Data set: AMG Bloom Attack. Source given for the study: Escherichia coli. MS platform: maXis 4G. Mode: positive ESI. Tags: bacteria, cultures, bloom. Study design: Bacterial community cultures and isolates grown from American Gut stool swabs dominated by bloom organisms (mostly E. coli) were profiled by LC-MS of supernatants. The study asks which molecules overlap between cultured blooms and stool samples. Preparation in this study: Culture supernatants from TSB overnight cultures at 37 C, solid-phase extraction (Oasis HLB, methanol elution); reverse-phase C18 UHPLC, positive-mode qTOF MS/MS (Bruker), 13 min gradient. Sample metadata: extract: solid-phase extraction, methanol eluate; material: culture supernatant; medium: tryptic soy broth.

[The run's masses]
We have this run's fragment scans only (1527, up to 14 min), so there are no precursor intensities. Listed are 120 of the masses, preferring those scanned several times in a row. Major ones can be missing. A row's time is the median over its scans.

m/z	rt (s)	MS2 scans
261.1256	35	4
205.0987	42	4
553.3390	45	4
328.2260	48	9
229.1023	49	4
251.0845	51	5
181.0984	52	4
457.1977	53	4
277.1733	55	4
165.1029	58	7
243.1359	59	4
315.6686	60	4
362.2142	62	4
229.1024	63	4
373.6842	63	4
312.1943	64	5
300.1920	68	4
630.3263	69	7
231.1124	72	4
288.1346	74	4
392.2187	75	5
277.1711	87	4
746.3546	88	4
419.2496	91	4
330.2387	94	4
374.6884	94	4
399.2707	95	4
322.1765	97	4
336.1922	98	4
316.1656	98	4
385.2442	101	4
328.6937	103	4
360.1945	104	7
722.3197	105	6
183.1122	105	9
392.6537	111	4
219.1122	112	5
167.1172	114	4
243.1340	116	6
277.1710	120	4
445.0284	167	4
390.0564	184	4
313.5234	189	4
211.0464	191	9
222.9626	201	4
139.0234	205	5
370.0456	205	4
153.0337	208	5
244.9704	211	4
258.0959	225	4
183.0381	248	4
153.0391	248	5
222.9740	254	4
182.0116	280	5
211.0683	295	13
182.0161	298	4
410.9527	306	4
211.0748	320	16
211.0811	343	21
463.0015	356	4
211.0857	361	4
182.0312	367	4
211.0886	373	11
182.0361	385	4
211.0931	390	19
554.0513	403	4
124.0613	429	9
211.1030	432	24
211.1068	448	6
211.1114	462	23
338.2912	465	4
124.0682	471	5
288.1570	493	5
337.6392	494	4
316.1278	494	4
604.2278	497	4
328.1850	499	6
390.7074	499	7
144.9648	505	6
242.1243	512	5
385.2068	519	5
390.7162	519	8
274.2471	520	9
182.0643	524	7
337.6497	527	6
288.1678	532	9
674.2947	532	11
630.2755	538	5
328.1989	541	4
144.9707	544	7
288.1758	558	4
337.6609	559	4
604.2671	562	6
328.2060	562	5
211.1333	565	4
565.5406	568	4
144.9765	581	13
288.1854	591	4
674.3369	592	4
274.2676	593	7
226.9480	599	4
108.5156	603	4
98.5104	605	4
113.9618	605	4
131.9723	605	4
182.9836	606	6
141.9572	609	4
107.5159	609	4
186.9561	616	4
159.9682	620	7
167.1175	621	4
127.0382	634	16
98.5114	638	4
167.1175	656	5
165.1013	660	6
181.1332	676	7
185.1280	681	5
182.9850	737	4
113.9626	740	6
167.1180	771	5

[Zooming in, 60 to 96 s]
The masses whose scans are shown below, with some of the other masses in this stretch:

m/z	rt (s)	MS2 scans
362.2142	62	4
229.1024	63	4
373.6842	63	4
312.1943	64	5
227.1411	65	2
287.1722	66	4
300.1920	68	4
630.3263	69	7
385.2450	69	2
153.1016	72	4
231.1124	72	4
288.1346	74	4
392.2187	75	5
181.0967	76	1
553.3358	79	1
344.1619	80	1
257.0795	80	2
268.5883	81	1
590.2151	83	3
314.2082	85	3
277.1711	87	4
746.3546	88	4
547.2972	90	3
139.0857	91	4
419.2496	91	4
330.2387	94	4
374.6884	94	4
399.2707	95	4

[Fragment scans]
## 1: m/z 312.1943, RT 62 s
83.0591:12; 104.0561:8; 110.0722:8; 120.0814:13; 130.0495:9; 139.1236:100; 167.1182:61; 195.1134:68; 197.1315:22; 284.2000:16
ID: Mass differences fit CO to 284.2000. By mass alone: 139.1236 C8H15N2+. Formula: undetermined. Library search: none.

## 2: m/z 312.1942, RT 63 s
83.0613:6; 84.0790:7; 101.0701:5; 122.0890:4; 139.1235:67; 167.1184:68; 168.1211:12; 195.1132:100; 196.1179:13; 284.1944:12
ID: By mass alone: 139.1235 C8H15N2+, 84.0790 C5H10N+, 83.0613 C4H7N2+. Formula: undetermined. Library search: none.

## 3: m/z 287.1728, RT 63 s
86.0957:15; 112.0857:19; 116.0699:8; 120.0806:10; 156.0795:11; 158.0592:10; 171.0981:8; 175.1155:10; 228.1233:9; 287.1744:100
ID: By mass alone: 116.0699 C5H10NO2+, 86.0957 C5H12N+. Commonly read as 86.0957 (leucine or isoleucine immonium), though other structures fit. Formula: undetermined. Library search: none.

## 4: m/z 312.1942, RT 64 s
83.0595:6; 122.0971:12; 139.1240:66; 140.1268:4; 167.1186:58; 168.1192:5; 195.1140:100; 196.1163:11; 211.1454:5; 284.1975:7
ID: By mass alone: 139.1240 C8H15N2+, 122.0971 C8H12N+. Formula: undetermined. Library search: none.

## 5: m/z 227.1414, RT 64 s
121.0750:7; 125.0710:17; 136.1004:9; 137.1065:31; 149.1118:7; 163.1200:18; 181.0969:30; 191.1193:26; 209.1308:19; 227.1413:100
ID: Mass differences fit H2O to 209.1308, 2 H2O to 191.1193. Formula candidates: C11H19N2O3+ 0.12. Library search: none.

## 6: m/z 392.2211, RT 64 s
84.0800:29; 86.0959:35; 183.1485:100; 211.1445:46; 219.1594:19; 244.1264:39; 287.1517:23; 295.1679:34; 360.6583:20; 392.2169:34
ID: C20H30N3O5+; most likely C20H29N3O5 as [M+H]+. No structure assigned. A better scan would help confirm this. Estimated probability 0.76.
Ranked candidates for C20H29N3O5 [M+H]+:
Pro-Leu-Tyr, CC(C)CC(NC(=O)C1CCCN1)C(=O)NC(Cc1ccc(O)cc1)C(=O)O 0.10
Pro-Ile-Tyr, CCC(C)C(NC(=O)C1CCCN1)C(=O)NC(Cc1ccc(O)cc1)C(=O)O 0.05
not listed 0.85
Annotated peaks:
m/z 244.1264 C10H18N3O4+
m/z 219.1594 C11H23O4+
m/z 211.1445 C11H19N2O2+
m/z 183.1485 C10H19N2O+
m/z 86.0959 C5H12N+
m/z 84.0800 C5H10N+

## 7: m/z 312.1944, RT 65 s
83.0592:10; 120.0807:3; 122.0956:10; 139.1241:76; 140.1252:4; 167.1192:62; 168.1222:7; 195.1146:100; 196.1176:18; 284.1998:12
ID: Mass differences fit CO to 284.1998. By mass alone: 167.1192 C9H15N2O+, 139.1241 C8H15N2+. Formula: undetermined. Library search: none.

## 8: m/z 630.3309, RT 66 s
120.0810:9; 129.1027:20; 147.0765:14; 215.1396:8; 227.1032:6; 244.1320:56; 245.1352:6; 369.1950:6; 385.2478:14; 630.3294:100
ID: C30H44N7O8+; most likely C30H43N7O8 as [M+H]+. No structure assigned. Estimated probability 0.92.
Ranked candidates for C30H43N7O8 [M+H]+:
NCCCCC(NC(=O)C1CCC(=O)N1)C(=O)NC(Cc1ccccc1)C(=O)N1CCCC1C(=O)NC(CCC(N)=O)C(=O)O (in silico) 0.20
not listed 0.80
Annotated peaks:
m/z 630.3294 precursor
m/z 215.1396 C10H19N2O3+
m/z 147.0765 C5H11N2O3+
m/z 129.1027 C6H13N2O+
m/z 120.0810 C8H10N+

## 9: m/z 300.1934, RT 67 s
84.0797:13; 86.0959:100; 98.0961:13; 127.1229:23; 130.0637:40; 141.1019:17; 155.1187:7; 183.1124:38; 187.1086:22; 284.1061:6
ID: Ion formula probably C14H26N3O4+. Estimated probability 0.64.
Annotated peaks:
m/z 187.1086 C8H15N2O3+
m/z 183.1124 C9H15N2O2+
m/z 155.1187 C8H15N2O+
m/z 141.1019 C7H13N2O+
m/z 130.0637 C9H8N+
m/z 127.1229 C7H15N2+
m/z 98.0961 C6H12N+
m/z 86.0959 C5H12N+
m/z 84.0797 C5H10N+

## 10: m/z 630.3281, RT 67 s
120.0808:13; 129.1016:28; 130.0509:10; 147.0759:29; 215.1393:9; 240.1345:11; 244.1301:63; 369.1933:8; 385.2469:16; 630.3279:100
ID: C30H44N7O8+; most likely C30H43N7O8 as [M+H]+. No structure assigned. Estimated probability 0.92.
Ranked candidates for C30H43N7O8 [M+H]+:
NCCCCC(NC(=O)C1CCC(=O)N1)C(=O)NC(Cc1ccccc1)C(=O)N1CCCC1C(=O)NC(CCC(N)=O)C(=O)O (in silico) 0.20
not listed 0.80
Annotated peaks:
m/z 630.3279 precursor
m/z 240.1345 C11H18N3O3+
m/z 215.1393 C10H19N2O3+
m/z 147.0759 C5H11N2O3+
m/z 130.0509 C5H8NO3+
m/z 129.1016 C6H13N2O+
m/z 120.0808 C8H10N+

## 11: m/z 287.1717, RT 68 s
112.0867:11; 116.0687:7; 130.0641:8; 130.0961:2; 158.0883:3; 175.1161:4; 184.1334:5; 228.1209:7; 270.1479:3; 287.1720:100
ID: Ion formula probably C12H23N4O4+. Estimated probability 0.58.
Annotated peaks:
m/z 287.1720 precursor
m/z 184.1334 C10H18NO2+
m/z 130.0961 C5H12N3O+
m/z 130.0641 C9H8N+
m/z 112.0867 C5H10N3+

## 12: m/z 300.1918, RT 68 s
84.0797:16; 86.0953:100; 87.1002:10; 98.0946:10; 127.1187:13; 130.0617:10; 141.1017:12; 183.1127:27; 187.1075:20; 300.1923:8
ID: Ion formula probably C14H26N3O4+. Estimated probability 0.64.
Annotated peaks:
m/z 300.1923 precursor
m/z 187.1075 C8H15N2O3+
m/z 183.1127 C9H15N2O2+
m/z 141.1017 C7H13N2O+
m/z 130.0617 C4H8N3O2+
m/z 98.0946 C6H12N+
m/z 86.0953 C5H12N+
m/z 84.0797 C5H10N+

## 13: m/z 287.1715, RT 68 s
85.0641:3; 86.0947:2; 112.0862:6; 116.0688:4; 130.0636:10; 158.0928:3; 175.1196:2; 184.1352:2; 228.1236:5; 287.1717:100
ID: By mass alone: 116.0688 C5H10NO2+, 86.0947 C5H12N+. Commonly read as 86.0947 (leucine or isoleucine immonium), though other structures fit. Formula candidates: C12H23N4O4+ 0.23. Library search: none.

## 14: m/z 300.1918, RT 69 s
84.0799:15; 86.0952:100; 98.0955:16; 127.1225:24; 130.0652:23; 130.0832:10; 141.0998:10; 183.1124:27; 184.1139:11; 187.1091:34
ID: Ion formula probably C14H26N3O4+. Estimated probability 0.64.
Annotated peaks:
m/z 187.1091 C8H15N2O3+
m/z 183.1124 C9H15N2O2+
m/z 130.0652 C9H8N+
m/z 127.1225 C7H15N2+
m/z 98.0955 C6H12N+
m/z 86.0952 C5H12N+
m/z 84.0799 C5H10N+

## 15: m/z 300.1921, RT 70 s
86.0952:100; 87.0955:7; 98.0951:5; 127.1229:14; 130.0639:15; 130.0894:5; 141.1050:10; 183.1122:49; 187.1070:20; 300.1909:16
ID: Ion formula probably C14H26N3O4+. Estimated probability 0.64.
Annotated peaks:
m/z 300.1909 precursor
m/z 187.1070 C8H15N2O3+
m/z 183.1122 C9H15N2O2+
m/z 130.0639 C9H8N+
m/z 127.1229 C7H15N2+
m/z 98.0951 C6H12N+
m/z 86.0952 C5H12N+

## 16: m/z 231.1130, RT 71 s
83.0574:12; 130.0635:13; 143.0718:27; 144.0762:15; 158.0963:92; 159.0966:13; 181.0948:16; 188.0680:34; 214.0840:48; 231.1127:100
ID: Tentatively Tetrahydroharman-3-carboxylic acid, CC1NC(C(=O)O)Cc2c1[nH]c1ccccc21 or a related isomer (C13H14N2O2, [M+H]+). Estimated probability 0.58.
Ranked candidates for C13H14N2O2 [M+H]+:
Tetrahydroharman-3-carboxylic acid, CC1NC(C(=O)O)Cc2c1[nH]c1ccccc21 0.31
CC1Cc2c([nH]c3ccccc23)C(C(=O)O)N1 0.05
not listed 0.64
Annotated peaks:
m/z 231.1127 precursor
m/z 214.0840 C13H12NO2+ loss of NH3
m/z 158.0963 C11H12N+ loss of C2H3NO2
m/z 130.0635 C9H8N+

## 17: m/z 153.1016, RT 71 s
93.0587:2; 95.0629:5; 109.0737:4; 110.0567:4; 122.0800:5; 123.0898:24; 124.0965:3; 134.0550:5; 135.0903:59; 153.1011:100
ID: C8H13N2O+; most likely C8H12N2O as [M+H]+. No structure assigned. Estimated probability 0.93. Class: Diazines. A better scan would help confirm this.
Ranked candidates for C8H12N2O [M+H]+:
2-(3,6-dimethylpyrazin-2-yl)ethanol, Cc1cnc(C)c(CCO)n1 0.18
Cc1cnc(CCO)c(C)n1 (in silico) 0.05
2-(5,6-dimethylpyrazin-2-yl)ethanol, Cc1ncc(CCO)nc1C 0.03
not listed 0.74
Annotated peaks:
m/z 153.1011 precursor
m/z 135.0903 C8H11N2+ loss of H2O
m/z 123.0898 C7H11N2+ loss of CH2O

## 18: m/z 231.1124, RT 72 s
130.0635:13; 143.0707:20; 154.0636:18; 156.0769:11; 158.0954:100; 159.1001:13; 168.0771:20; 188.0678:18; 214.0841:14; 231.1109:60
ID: [M+H]+ of C13H14N2O2, probably Tetrahydroharman-3-carboxylic acid, CC1NC(C(=O)O)Cc2c1[nH]c1ccccc21. Estimated probability 0.80. Class: Harmala alkaloids. A better scan would help confirm this.
Ranked candidates for C13H14N2O2 [M+H]+:
Tetrahydroharman-3-carboxylic acid, CC1NC(C(=O)O)Cc2c1[nH]c1ccccc21 0.80
not listed 0.20
Annotated peaks:
m/z 231.1109 precursor
m/z 214.0841 C13H12NO2+ loss of NH3
m/z 158.0954 C11H12N+ loss of C2H3NO2
m/z 154.0636 C11H8N+ loss of C2H7NO2
m/z 130.0635 C9H8N+ indolylmethyl (quinolinium)

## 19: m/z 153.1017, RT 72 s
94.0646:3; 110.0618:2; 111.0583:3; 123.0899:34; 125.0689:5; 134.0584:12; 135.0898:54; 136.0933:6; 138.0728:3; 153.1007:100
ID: C8H13N2O+; most likely C8H12N2O as [M+H]+. No structure assigned. A better scan would help confirm this. Estimated probability 0.90.
Annotated peaks:
m/z 153.1007 precursor
m/z 135.0898 C8H11N2+ loss of H2O
m/z 123.0899 C7H11N2+ loss of CH2O
m/z 94.0646 C6H8N+ loss of C2H5NO

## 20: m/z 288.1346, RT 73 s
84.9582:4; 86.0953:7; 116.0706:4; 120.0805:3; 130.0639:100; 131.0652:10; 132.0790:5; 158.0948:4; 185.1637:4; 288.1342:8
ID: Formula candidates: C15H18N3O3+ 0.77. Top candidate: [M+H]+ of C15H17N3O3. Under C15H18N3O3+: fragment formulas: 132.0790 C9H10N+, 130.0639 C9H8N+, 116.0706 C5H10NO2+, 86.0953 C5H12N+. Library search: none.

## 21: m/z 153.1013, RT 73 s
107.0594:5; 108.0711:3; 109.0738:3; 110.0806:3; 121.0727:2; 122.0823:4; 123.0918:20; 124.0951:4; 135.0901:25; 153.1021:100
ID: C8H13N2O+; most likely C8H12N2O as [M+H]+. No structure assigned. A better scan would help confirm this. Estimated probability 0.89.
Ranked candidates for C8H12N2O [M+H]+:
2-(3,6-dimethylpyrazin-2-yl)ethanol, Cc1cnc(C)c(CCO)n1 0.16
Cc1cnc(CCO)c(C)n1 (in silico) 0.04
2-(5,6-dimethylpyrazin-2-yl)ethanol, Cc1ncc(CCO)nc1C 0.03
not listed 0.77
Annotated peaks:
m/z 153.1021 precursor
m/z 135.0901 C8H11N2+ loss of H2O
m/z 123.0918 C7H11N2+ loss of CH2O
m/z 107.0594 C6H7N2+ loss of C2H6O

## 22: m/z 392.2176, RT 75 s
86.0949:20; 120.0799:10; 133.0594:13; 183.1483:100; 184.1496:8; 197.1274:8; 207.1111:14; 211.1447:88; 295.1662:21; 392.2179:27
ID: Tentatively Pro-Leu-Tyr, CC(C)CC(NC(=O)C1CCCN1)C(=O)NC(Cc1ccc(O)cc1)C(=O)O or a related isomer (C20H29N3O5, [M+H]+). Estimated probability 0.51.
Ranked candidates for C20H29N3O5 [M+H]+:
Pro-Leu-Tyr, CC(C)CC(NC(=O)C1CCCN1)C(=O)NC(Cc1ccc(O)cc1)C(=O)O 0.13
Pro-Ile-Tyr, CCC(C)C(NC(=O)C1CCCN1)C(=O)NC(Cc1ccc(O)cc1)C(=O)O 0.07
not listed 0.80
Annotated peaks:
m/z 392.2179 precursor
m/z 295.1662 C15H23N2O4+ loss of C5H7NO
m/z 211.1447 C11H19N2O2+
m/z 207.1111 C11H15N2O2+
m/z 197.1274 C10H17N2O2+
m/z 183.1483 C10H19N2O+
m/z 133.0594 C4H9N2O3+
m/z 120.0799 C8H10N+
m/z 86.0949 C5H12N+

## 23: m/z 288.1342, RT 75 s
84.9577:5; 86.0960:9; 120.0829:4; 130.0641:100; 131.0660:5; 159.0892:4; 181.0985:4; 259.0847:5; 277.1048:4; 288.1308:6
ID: Formula candidates: C15H18N3O3+ 0.72. Top candidate: [M+H]+ of C15H17N3O3. Under C15H18N3O3+: assigned product ions: 130.0641 C9H8N+, 86.0960 C5H12N+. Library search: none.

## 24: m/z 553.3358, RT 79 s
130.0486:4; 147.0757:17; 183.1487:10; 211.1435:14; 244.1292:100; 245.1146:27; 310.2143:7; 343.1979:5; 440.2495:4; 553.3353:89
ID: Tentatively CC(C)CC(N)C(=O)N1CCCC1C(=O)NC(C(=O)N1CCCC1C(=O)NC(CCC(N)=O)C(=O)O)C(C)C or a related isomer (C26H44N6O7, [M+H]+). Estimated probability 0.58.
Annotated peaks:
m/z 553.3353 precursor
m/z 244.1292 C10H18N3O4+
m/z 211.1435 C11H19N2O2+
m/z 183.1487 C10H19N2O+
m/z 147.0757 C5H11N2O3+
m/z 130.0486 C5H8NO3+

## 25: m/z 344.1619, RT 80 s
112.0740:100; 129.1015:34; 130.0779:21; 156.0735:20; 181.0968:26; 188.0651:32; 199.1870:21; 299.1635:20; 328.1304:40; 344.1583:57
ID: Ion formula probably C16H23N3NaO4+. This ion alone may not settle the call. Estimated probability 0.64.
Annotated peaks:
m/z 344.1583 precursor
m/z 156.0735 C4H11N3NaO2+
m/z 129.1015 C6H13N2O+

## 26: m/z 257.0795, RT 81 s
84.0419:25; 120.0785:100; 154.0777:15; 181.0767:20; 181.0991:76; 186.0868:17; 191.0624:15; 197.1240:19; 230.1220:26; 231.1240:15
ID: Formula: undetermined. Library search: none.

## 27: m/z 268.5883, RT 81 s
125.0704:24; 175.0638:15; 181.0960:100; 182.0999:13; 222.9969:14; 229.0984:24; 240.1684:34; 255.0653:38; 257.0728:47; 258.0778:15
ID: Formula: undetermined. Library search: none.

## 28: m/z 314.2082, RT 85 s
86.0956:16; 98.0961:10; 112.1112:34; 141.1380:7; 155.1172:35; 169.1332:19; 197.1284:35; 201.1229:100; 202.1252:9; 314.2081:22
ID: C15H28N3O4+; most likely C15H27N3O4 as [M+H]+. No structure assigned. Estimated probability 0.70. Class: Carboxylic acids and derivatives.
Annotated peaks:
m/z 314.2081 precursor
m/z 201.1229 C9H17N2O3+
m/z 197.1284 C10H17N2O2+
m/z 169.1332 C9H17N2O+
m/z 155.1172 C8H15N2O+
m/z 141.1380 C8H17N2+
m/z 112.1112 C7H14N+
m/z 98.0961 C6H12N+
m/z 86.0956 C5H12N+

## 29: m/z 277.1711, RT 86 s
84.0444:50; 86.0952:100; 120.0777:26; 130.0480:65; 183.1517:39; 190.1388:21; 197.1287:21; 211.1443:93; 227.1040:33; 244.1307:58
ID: By mass alone: 86.0952 C5H12N+, 84.0444 C4H6NO+. Commonly read as 86.0952 (leucine or isoleucine immonium), 84.0444 (glutamate or glutamine fragment), though other structures fit. Formula: undetermined. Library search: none.

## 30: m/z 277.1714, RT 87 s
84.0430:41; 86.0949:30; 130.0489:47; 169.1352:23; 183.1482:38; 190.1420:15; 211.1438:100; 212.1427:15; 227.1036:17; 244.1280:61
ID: By mass alone: 86.0949 C5H12N+. Commonly read as 86.0949 (leucine or isoleucine immonium), though other structures fit. Formula: undetermined. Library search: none.

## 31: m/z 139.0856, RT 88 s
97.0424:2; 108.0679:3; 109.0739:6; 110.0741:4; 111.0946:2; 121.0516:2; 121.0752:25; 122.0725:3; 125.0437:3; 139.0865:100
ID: C7H11N2O+; most likely C7H10N2O as [M+H]+. No structure assigned. A better scan would help confirm this. Estimated probability 0.87.
Ranked candidates for C7H10N2O [M+H]+:
2-(3-methylpyrazin-2-yl)ethanol, Cc1nccnc1CCO 0.27
2-(6-methylpyrazin-2-yl)ethanol, Cc1cncc(CCO)n1 0.19
2-(5-methylpyrazin-2-yl)ethanol, Cc1cnc(CCO)cn1 0.04
3-(2-methyl-1H-imidazol-5-yl)prop-2-en-1-ol, Cc1ncc(C=CCO)[nH]1 0.03
not listed 0.47
Annotated peaks:
m/z 139.0865 precursor
m/z 121.0752 C7H9N2+ loss of H2O

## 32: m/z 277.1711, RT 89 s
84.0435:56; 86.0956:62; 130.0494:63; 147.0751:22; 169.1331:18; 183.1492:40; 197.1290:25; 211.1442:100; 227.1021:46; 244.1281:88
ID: By mass alone: 86.0956 C5H12N+. Commonly read as 86.0956 (leucine or isoleucine immonium), though other structures fit. Formula: undetermined. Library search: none.

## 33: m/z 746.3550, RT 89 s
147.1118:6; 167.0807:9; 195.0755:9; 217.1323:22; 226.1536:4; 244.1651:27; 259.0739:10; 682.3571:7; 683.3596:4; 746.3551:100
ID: C35H52N7O9S+; most likely C35H51N7O9S as [M+H]+. No structure assigned. Estimated probability 0.87.
Annotated peaks:
m/z 746.3551 precursor
m/z 244.1651 C11H22N3O3+
m/z 226.1536 C11H20N3O2+
m/z 217.1323 C13H17N2O+
m/z 195.0755 C9H11N2O3+
m/z 167.0807 C8H11N2O2+
m/z 147.1118 C6H15N2O2+

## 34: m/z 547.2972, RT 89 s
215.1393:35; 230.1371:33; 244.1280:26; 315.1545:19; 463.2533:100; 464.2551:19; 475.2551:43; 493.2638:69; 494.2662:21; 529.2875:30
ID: C24H43N4O10+; most likely C24H42N4O10 as [M+H]+. No structure assigned. Estimated probability 0.76.
Annotated peaks:
m/z 529.2875 C24H41N4O9+ loss of H2O
m/z 493.2638 C24H37N4O7+ loss of 3 H2O
m/z 315.1545 C14H23N2O6+
m/z 244.1280 C10H18N3O4+
m/z 230.1371 C11H20NO4+
m/z 215.1393 C10H19N2O3+

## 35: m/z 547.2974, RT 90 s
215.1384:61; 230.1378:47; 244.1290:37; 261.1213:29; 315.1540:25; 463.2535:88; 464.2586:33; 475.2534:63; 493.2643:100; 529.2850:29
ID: C24H43N4O10+; most likely C24H42N4O10 as [M+H]+. No structure assigned. Estimated probability 0.76.
Annotated peaks:
m/z 529.2850 C24H41N4O9+ loss of H2O
m/z 493.2643 C24H37N4O7+ loss of 3 H2O
m/z 315.1540 C14H23N2O6+
m/z 244.1290 C10H18N3O4+
m/z 230.1378 C11H20NO4+
m/z 215.1384 C10H19N2O3+

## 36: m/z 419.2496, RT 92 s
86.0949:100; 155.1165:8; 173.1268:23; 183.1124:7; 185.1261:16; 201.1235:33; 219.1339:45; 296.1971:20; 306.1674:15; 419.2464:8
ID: By mass alone: 86.0949 C5H12N+. Commonly read as 86.0949 (leucine or isoleucine immonium), though other structures fit. Formula candidates: C18H35N4O7+ 0.18. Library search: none.

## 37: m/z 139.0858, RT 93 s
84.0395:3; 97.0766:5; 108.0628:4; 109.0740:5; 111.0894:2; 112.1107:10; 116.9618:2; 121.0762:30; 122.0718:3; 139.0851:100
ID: C7H11N2O+; most likely C7H10N2O as [M+H]+. No structure assigned. A better scan would help confirm this. Estimated probability 0.88.
Annotated peaks:
m/z 139.0851 precursor
m/z 121.0762 C7H9N2+ loss of H2O
m/z 97.0766 C5H9N2+ loss of C2H2O

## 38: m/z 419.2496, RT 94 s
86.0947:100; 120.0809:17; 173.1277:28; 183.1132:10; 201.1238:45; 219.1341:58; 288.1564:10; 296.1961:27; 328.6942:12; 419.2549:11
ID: By mass alone: 120.0809 C8H10N+, 86.0947 C5H12N+. Commonly read as 120.0809 (phenylalanine immonium), 86.0947 (leucine or isoleucine immonium), though other structures fit. Formula: undetermined. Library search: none.

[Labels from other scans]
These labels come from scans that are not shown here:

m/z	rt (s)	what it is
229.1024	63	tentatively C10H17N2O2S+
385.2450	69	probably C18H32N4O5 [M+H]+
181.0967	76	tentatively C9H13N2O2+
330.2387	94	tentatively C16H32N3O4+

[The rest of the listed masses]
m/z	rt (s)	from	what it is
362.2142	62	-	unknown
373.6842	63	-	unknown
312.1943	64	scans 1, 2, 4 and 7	unknown
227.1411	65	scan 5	unknown
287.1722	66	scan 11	tentatively C12H23N4O4+
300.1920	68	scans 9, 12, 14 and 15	tentatively C14H26N3O4+
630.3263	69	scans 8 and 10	probably C30H43N7O8 [M+H]+
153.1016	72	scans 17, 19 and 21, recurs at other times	probably C8H12N2O [M+H]+ (perhaps background, or a peak's tail)
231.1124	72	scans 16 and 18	likely Tetrahydroharman-3-carboxylic acid, C13H14N2O2 [M+H]+
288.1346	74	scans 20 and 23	unknown
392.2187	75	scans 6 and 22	tentatively Pro-Leu-Tyr or an isomer, C20H29N3O5 [M+H]+
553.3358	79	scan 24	tentatively CC(C)CC(N)C(=O)N1CCCC1C(=O)NC(C(=O)N1CCCC1C(=O)NC(CCC(N)=O)C(=O)O)C(C)C or an isomer, C26H44N6O7 [M+H]+
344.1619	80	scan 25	tentatively C16H23N3NaO4+
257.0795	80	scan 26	unknown
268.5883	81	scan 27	unknown
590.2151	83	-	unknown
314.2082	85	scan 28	probably C15H27N3O4 [M+H]+
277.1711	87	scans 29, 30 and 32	unknown
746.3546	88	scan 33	probably C35H51N7O9S [M+H]+
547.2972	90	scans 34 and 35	probably C24H42N4O10 [M+H]+
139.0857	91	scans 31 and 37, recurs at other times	probably C7H10N2O [M+H]+ (perhaps background, or a peak's tail)
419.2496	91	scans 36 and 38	unknown
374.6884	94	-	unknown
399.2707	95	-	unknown